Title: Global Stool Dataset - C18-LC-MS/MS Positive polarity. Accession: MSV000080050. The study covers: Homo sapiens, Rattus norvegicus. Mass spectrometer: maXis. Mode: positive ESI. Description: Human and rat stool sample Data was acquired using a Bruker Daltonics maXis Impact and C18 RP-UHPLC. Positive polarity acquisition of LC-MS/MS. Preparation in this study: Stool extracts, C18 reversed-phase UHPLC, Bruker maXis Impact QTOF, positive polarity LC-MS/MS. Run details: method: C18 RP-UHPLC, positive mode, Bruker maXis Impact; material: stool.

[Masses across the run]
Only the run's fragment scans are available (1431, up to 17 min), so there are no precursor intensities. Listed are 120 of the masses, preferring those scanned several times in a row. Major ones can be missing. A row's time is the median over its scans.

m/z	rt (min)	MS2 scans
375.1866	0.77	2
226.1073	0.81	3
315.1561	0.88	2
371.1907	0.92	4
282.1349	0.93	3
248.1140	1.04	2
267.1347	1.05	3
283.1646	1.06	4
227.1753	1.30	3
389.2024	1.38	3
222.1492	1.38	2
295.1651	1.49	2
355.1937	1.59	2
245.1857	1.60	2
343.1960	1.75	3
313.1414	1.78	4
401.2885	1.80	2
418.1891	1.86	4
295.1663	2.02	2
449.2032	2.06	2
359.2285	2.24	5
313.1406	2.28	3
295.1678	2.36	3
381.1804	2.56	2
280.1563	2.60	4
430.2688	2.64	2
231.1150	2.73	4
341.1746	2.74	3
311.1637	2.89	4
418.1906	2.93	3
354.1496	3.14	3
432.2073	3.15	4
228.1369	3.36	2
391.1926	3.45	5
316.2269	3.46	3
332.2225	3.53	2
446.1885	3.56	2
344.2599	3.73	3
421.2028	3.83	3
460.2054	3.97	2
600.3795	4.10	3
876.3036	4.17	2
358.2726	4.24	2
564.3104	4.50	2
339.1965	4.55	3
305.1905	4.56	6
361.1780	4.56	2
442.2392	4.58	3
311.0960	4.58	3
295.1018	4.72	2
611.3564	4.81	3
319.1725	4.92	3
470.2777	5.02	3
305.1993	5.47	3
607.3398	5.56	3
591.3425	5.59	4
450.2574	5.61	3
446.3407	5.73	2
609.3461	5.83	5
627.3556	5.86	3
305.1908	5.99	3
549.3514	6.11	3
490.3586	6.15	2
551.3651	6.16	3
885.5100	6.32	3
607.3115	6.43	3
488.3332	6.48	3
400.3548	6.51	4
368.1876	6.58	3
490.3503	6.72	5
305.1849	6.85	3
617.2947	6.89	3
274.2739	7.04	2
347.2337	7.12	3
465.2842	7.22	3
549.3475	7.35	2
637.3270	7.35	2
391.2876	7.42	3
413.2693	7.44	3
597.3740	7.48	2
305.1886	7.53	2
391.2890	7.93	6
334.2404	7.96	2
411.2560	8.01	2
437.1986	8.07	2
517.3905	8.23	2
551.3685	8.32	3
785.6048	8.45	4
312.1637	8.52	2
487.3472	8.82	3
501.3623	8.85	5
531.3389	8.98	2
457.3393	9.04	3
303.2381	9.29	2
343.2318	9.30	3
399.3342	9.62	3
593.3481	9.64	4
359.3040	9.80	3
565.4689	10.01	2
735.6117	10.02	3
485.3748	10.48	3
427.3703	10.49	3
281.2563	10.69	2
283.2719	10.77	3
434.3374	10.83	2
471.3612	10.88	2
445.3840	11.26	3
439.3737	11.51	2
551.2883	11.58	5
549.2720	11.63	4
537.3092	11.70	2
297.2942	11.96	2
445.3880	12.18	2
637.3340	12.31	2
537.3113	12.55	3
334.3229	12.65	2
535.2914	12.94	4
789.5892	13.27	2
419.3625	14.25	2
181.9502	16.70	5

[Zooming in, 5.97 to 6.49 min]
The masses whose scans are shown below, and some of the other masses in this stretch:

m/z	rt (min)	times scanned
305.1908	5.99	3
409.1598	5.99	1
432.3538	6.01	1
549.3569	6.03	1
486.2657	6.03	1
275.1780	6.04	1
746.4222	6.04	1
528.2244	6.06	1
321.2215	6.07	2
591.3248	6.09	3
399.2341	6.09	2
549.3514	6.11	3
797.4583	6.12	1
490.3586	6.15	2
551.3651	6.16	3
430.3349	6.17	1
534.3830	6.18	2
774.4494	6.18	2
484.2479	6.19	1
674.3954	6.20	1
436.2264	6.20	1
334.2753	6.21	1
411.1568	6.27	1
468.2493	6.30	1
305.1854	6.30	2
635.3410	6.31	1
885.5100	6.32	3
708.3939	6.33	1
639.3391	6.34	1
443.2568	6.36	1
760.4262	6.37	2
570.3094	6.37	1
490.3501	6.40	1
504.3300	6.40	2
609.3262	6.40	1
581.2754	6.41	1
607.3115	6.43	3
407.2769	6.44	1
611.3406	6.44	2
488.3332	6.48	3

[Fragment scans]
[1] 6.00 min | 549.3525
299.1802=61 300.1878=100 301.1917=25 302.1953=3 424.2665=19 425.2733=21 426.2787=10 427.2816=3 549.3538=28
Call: Tentative formulas, best first: C30H49N2O7+ 0.15. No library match.

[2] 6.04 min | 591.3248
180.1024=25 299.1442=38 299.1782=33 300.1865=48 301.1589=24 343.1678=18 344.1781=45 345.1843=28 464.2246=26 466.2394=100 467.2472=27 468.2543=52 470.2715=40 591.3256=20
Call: Tentative formulas, best first: C26H47N4O11+ 0.11; C31H47N2O9+ 0.11. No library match.

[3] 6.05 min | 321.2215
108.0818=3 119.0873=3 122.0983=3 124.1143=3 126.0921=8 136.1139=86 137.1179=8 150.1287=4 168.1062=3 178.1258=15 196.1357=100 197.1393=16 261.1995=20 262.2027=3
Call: Mass differences fit C2H4O2 to 261.1995. No confident formula. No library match.

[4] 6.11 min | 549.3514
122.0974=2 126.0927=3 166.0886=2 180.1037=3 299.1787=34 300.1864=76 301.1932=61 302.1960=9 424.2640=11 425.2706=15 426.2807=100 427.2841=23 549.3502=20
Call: Tentative composition C30H49N2O7+. Another ion of the same compound would help confirm this. (p = 0.66).
Peak formulas, by exact mass:
  m/z 301.1932 C23H25+
  m/z 425.2706 C27H37O4+
  m/z 426.2807 C23H40NO6+
  m/z 549.3502 C30H49N2O7+ (precursor)

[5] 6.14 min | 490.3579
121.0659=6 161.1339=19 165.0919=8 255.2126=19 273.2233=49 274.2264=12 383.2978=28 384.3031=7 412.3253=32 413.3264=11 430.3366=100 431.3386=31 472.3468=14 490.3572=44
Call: Mass differences fit H2O to 472.3468, C2H4O2 to 430.3366. No confident formula. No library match.

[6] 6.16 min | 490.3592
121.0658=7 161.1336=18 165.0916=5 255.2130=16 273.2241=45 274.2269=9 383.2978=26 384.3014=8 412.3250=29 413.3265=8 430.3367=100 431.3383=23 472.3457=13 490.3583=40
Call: Mass differences fit H2O to 472.3457, C2H4O2 to 430.3367. Small ions: 121.0658 C8H9O+. No confident formula. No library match.

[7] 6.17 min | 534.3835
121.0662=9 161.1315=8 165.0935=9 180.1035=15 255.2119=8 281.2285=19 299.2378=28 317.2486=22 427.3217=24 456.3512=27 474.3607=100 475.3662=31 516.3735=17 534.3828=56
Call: Mass differences fit H2O to 516.3735, C2H4O2 to 474.3607. No confident formula. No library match.

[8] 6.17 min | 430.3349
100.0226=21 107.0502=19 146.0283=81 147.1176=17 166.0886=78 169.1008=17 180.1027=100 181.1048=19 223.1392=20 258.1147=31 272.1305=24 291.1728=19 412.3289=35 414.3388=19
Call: Tentative composition C27H44NO3+. A better scan would help confirm this. Some main peaks are unassigned, so the spectrum may be mixed.

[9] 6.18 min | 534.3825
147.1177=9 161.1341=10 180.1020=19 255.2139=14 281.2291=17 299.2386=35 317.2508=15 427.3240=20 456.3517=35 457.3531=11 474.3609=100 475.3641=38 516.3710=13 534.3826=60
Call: Mass differences fit H2O to 516.3710, C2H4O2 to 474.3609. Tentative formulas, best first: C28H56NO6S+ 0.71. Top candidate: [M+H]+ of C28H55NO6S. Assuming C28H56NO6S+: fragments: 516.3710 C28H54NO5S+, 474.3609 C26H52NO4S+, 456.3517 C26H50NO3S+, 427.3240 C25H47O3S+, 317.2508 C18H37O2S+, 299.2386 C18H35OS+, 281.2291 C18H33S+, 255.2139 C16H31S+, 180.1020 C10H14NO2+, 161.1341 C9H21S+, 147.1177 C11H15+. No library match.

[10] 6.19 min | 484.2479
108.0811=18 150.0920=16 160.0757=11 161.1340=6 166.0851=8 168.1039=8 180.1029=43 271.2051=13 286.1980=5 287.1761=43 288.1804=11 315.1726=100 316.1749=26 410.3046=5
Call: Small ions: 150.0920 C9H12NO+, 108.0811 C7H10N+. No confident formula. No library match.

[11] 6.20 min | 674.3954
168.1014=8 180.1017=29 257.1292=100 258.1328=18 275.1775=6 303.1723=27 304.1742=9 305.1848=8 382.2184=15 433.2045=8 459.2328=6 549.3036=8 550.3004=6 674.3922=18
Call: Tentative composition C38H52N5O6+. (p = 0.73).
Peak formulas, by exact mass:
  m/z 168.1014 C9H14NO2+
  m/z 180.1017 C10H14NO2+
  m/z 257.1292 C15H17N2O2+
  m/z 275.1775 C21H23+
  m/z 303.1723 C22H23O+
  m/z 305.1848 C17H25N2O3+
  m/z 433.2045 C21H29N4O6+
  m/z 549.3036 C31H41N4O5+
  m/z 674.3922 C38H52N5O6+ (precursor)

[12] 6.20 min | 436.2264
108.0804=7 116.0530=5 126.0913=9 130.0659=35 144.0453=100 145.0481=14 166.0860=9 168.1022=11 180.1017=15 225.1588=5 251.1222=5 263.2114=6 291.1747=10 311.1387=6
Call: Tentative composition C25H30N3O4+. (p = 0.51).
Peak formulas, by exact mass:
  m/z 108.0804 C7H10N+
  m/z 126.0913 C7H12NO+
  m/z 130.0659 C9H8N+
  m/z 144.0453 C9H6NO+
  m/z 166.0860 C9H12NO2+
  m/z 168.1022 C9H14NO2+
  m/z 180.1017 C10H14NO2+
  m/z 225.1588 C12H21N2O2+
  m/z 291.1747 C21H23O+
  m/z 311.1387 C18H19N2O3+

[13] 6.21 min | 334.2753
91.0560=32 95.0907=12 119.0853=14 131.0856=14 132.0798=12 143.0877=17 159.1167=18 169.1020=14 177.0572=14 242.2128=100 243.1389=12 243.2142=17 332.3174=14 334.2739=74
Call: Likely formula C21H35NO2 ([M+H]+, ion C21H36NO2+). A better scan would help confirm this. (p = 0.76).
Peak formulas, by exact mass:
  m/z 119.0853 C9H11+
  m/z 131.0856 C10H11+
  m/z 132.0798 C9H10N+
  m/z 159.1167 C12H15+
  m/z 169.1020 C13H13+
  m/z 242.2128 C14H28NO2+ (loss of C7H8)
  m/z 334.2739 C21H36NO2+ (precursor)

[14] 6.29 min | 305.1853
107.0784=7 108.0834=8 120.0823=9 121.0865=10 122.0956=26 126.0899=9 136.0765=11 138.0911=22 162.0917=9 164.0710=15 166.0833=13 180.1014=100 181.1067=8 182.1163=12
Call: Likely formula C17H24N2O3 ([M+H]+, ion C17H25N2O3+). A better scan would help confirm this. (p = 0.79).
Peak formulas, by exact mass:
  m/z 121.0865 C5H13O3+
  m/z 122.0956 C8H12N+
  m/z 126.0899 C7H12NO+
  m/z 136.0765 C8H10NO+
  m/z 138.0911 C8H12NO+
  m/z 162.0917 C10H12NO+
  m/z 164.0710 C9H10NO2+
  m/z 180.1014 C10H14NO2+
  m/z 182.1163 C10H16NO2+

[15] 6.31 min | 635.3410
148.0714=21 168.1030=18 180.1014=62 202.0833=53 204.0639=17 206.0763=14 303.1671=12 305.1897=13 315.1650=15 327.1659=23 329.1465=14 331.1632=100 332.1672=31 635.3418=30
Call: Tentative composition C33H48N4NaO7+. (p = 0.72).
Peak formulas, by exact mass:
  m/z 148.0714 C4H10N3O3+
  m/z 180.1014 C10H14NO2+
  m/z 206.0763 C6H12N3O5+
  m/z 305.1897 C22H25O+
  m/z 635.3418 C33H48N4NaO7+ (precursor)

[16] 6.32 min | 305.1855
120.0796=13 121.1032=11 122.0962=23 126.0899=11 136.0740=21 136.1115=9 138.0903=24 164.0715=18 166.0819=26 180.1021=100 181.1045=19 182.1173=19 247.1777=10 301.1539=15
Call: Likely formula C17H24N2O3 ([M+H]+, ion C17H25N2O3+). A better scan would help confirm this. (p = 0.84).
Peak formulas, by exact mass:
  m/z 120.0796 C8H10N+
  m/z 122.0962 C8H12N+
  m/z 126.0899 C7H12NO+
  m/z 136.0740 C8H10NO+
  m/z 136.1115 C9H14N+
  m/z 138.0903 C8H12NO+
  m/z 164.0715 C9H10NO2+
  m/z 180.1021 C10H14NO2+
  m/z 182.1173 C10H16NO2+
  m/z 247.1777 C15H23N2O+ (loss of C2H2O2)

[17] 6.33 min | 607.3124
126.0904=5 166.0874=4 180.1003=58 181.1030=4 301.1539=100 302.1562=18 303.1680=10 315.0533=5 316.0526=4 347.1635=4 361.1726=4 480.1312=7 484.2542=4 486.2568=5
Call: Likely formula C33H42N4O7 ([M+H]+, ion C33H43N4O7+). (p = 0.80).
Peak formulas, by exact mass:
  m/z 126.0904 C7H12NO+
  m/z 301.1539 C17H21N2O3+
  m/z 486.2568 C26H36N3O6+

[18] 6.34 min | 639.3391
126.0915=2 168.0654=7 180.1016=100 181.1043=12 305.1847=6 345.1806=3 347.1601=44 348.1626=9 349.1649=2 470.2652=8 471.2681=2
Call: Likely formula C34H46N4O8 ([M+H]+, ion C34H47N4O8+). (p = 0.77).
Peak formulas, by exact mass:
  m/z 168.0654 C8H10NO3+
  m/z 180.1016 C10H14NO2+
  m/z 305.1847 C17H25N2O3+
  m/z 347.1601 C18H23N2O5+

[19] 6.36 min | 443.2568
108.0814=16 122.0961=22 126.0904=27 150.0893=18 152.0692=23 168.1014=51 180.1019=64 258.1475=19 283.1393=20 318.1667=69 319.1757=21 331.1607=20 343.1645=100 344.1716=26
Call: Small ions: 122.0961 C8H12N+, 108.0814 C7H10N+. No confident formula. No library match.

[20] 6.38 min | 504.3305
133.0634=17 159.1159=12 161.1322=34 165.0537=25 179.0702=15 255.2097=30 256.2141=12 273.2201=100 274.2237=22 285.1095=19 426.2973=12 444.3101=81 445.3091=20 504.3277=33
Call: Likely formula C29H45NO6 ([M+H]+, ion C29H46NO6+). (p = 0.93).
Candidates for C29H45NO6 [M+H]+, with the chance of each:
  CC(=O)OC1CC(C(=O)O)CNC12OC1CC3C4CCC5CC(O)CCC5(C)C4CCC3(C)C1C2C (in silico) (0.11)
  none of these (0.89)
Peak formulas, by exact mass:
  m/z 133.0634 C9H9O+
  m/z 159.1159 C12H15+
  m/z 161.1322 C12H17+
  m/z 165.0537 C9H9O3+
  m/z 179.0702 C10H11O3+
  m/z 255.2097 C19H27+
  m/z 273.2201 C19H29O+
  m/z 426.2973 C27H40NO3+ (loss of C2H6O3)
  m/z 444.3101 C27H42NO4+ (loss of C2H4O2)
  m/z 504.3277 C29H46NO6+ (precursor)

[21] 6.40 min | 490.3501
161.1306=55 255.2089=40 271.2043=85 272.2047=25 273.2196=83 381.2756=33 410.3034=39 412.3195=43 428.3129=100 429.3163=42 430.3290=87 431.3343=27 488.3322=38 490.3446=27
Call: Likely formula C29H47NO5 ([M+H]+, ion C29H48NO5+). (p = 0.87). Likely class: Steroids and steroid derivatives.
Candidates for C29H47NO5 [M+H]+, with the chance of each:
  CC(=O)OC1CC(CO)CNC12OC1CC3C4CCC5CC(O)CCC5(C)C4CCC3(C)C1C2C (in silico) (0.10)
  CC(=O)OC1CCC2(C)C(CCC3C2CCC2(C)C3CC3OC4(NCC(CO)CC4O)C(C)C32)C1 (in silico) (0.03)
  none of these (0.87)
Peak formulas, by exact mass:
  m/z 255.2089 C19H27+
  m/z 271.2043 C19H27O+
  m/z 273.2196 C19H29O+
  m/z 381.2756 C26H37O2+
  m/z 410.3034 C27H40NO2+
  m/z 412.3195 C27H42NO2+ (loss of C2H6O3)
  m/z 428.3129 C27H42NO3+ (loss of C2H6O2)
  m/z 430.3290 C27H44NO3+ (loss of C2H4O2)

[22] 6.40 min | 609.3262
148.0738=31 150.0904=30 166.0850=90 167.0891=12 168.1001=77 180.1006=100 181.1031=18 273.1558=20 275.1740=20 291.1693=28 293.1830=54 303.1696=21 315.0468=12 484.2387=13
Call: Likely formula C33H44N4O7 ([M+H]+, ion C33H45N4O7+). (p = 0.84).
Candidates for C33H44N4O7 [M+H]+, with the chance of each:
  CCC1=C(C)C(Cc2[nH]c(Cc3[nH]c(CC4NC(=O)C(C)=C4CCO)c(C)c3CCC(=O)O)c(CCC(=O)O)c2C)NC1=O (0.10)
  none of these (0.90)
Peak formulas, by exact mass:
  m/z 150.0904 C9H12NO+
  m/z 166.0850 C9H12NO2+
  m/z 180.1006 C10H14NO2+
  m/z 273.1558 C11H21N4O4+
  m/z 275.1740 C16H23N2O2+
  m/z 291.1693 C16H23N2O3+
  m/z 303.1696 C17H23N2O3+
  m/z 315.0468 C16H11O7+

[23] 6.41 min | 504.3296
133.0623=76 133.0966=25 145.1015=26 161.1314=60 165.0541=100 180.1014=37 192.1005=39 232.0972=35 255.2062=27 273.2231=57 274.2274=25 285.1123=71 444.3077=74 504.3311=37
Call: Likely formula C29H45NO6 ([M+H]+, ion C29H46NO6+). A better scan would help confirm this. (p = 0.90).
Candidates for C29H45NO6 [M+H]+, with the chance of each:
  CC(=O)OC1CC(C(=O)O)CNC12OC1CC3C4CCC5CC(O)CCC5(C)C4CCC3(C)C1C2C (in silico) (0.10)
  none of these (0.90)
Peak formulas, by exact mass:
  m/z 145.1015 C11H13+
  m/z 161.1314 C12H17+
  m/z 165.0541 C9H9O3+
  m/z 180.1014 C10H14NO2+
  m/z 192.1005 C11H14NO2+
  m/z 232.0972 C13H14NO3+
  m/z 444.3077 C27H42NO4+ (loss of C2H4O2)
  m/z 504.3311 C29H46NO6+ (precursor)

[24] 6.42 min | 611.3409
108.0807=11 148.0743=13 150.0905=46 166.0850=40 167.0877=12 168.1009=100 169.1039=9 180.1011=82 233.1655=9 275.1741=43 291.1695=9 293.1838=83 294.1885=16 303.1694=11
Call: Likely formula C33H46N4O7 ([M+H]+, ion C33H47N4O7+). A better scan would help confirm this. (p = 0.79).
Peak formulas, by exact mass:
  m/z 108.0807 C7H10N+
  m/z 148.0743 C9H10NO+
  m/z 150.0905 C9H12NO+
  m/z 166.0850 C9H12NO2+
  m/z 168.1009 C9H14NO2+
  m/z 180.1011 C10H14NO2+
  m/z 233.1655 C14H21N2O+
  m/z 275.1741 C16H23N2O2+
  m/z 291.1695 C16H23N2O3+
  m/z 293.1838 C16H25N2O3+
  m/z 303.1694 C17H23N2O3+

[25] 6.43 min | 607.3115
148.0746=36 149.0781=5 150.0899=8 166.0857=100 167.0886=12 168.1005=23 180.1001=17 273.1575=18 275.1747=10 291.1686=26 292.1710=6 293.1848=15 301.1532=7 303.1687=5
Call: Tentative composition C33H43N4O7+. (p = 0.88).
Peak formulas, by exact mass:
  m/z 148.0746 C9H10NO+
  m/z 166.0857 C9H12NO2+
  m/z 168.1005 C9H14NO2+
  m/z 273.1575 C16H21N2O2+
  m/z 275.1747 C16H23N2O2+
  m/z 291.1686 C16H23N2O3+
  m/z 293.1848 C16H25N2O3+
  m/z 301.1532 C17H21N2O3+
  m/z 303.1687 C17H23N2O3+

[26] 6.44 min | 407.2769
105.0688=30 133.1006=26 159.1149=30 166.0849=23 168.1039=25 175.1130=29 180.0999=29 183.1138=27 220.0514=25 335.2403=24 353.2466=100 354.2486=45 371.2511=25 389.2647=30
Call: Ion formula C24H39O5+; adduct and structure open.

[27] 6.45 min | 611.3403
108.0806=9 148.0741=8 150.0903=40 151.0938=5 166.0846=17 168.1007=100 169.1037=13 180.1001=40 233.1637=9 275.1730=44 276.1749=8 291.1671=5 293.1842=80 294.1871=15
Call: Tentative composition C33H47N4O7+. (p = 0.85).
Peak formulas, by exact mass:
  m/z 108.0806 C7H10N+
  m/z 150.0903 C9H12NO+
  m/z 168.1007 C9H14NO2+
  m/z 233.1637 C14H21N2O+
  m/z 293.1842 C16H25N2O3+

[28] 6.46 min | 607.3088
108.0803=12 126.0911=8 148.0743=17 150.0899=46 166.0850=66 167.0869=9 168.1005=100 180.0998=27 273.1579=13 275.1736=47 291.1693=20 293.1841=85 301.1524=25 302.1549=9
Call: Likely formula C33H42N4O7 ([M+H]+, ion C33H43N4O7+). (p = 0.74).
Peak formulas, by exact mass:
  m/z 108.0803 C7H10N+
  m/z 126.0911 C7H12NO+
  m/z 166.0850 C9H12NO2+
  m/z 168.1005 C9H14NO2+
  m/z 273.1579 C16H21N2O2+
  m/z 275.1736 C16H23N2O2+
  m/z 291.1693 C16H23N2O3+
  m/z 293.1841 C16H25N2O3+

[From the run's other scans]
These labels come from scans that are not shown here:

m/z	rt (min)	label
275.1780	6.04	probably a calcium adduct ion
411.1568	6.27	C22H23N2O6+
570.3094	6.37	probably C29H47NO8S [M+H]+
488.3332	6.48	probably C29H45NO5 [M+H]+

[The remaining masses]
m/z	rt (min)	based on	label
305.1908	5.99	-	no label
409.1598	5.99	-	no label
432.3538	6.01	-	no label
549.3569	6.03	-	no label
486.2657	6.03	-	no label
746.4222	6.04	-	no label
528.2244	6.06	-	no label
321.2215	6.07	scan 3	no label
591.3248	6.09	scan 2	no label
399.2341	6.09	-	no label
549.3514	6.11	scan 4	tentatively C30H49N2O7+
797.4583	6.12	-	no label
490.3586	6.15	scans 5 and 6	no label
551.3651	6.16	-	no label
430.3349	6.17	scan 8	tentatively C27H44NO3+ (the spectrum may be mixed)
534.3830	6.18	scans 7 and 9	no label
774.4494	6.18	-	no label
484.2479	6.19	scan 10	no label
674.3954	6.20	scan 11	tentatively C38H52N5O6+
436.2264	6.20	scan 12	tentatively C25H30N3O4+
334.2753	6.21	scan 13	probably C21H35NO2 [M+H]+
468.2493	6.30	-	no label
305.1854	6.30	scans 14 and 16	probably C17H24N2O3 [M+H]+
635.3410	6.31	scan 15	tentatively C33H48N4NaO7+
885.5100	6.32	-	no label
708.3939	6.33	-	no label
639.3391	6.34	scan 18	probably C34H46N4O8 [M+H]+
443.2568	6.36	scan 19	no label
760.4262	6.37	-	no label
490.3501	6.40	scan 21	probably C29H47NO5 [M+H]+
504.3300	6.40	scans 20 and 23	probably C29H45NO6 [M+H]+
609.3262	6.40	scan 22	probably C33H44N4O7 [M+H]+
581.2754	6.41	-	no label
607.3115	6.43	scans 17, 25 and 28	probably C33H42N4O7 [M+H]+
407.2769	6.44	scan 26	probably C24H39O5+
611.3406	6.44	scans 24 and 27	probably C33H46N4O7 [M+H]+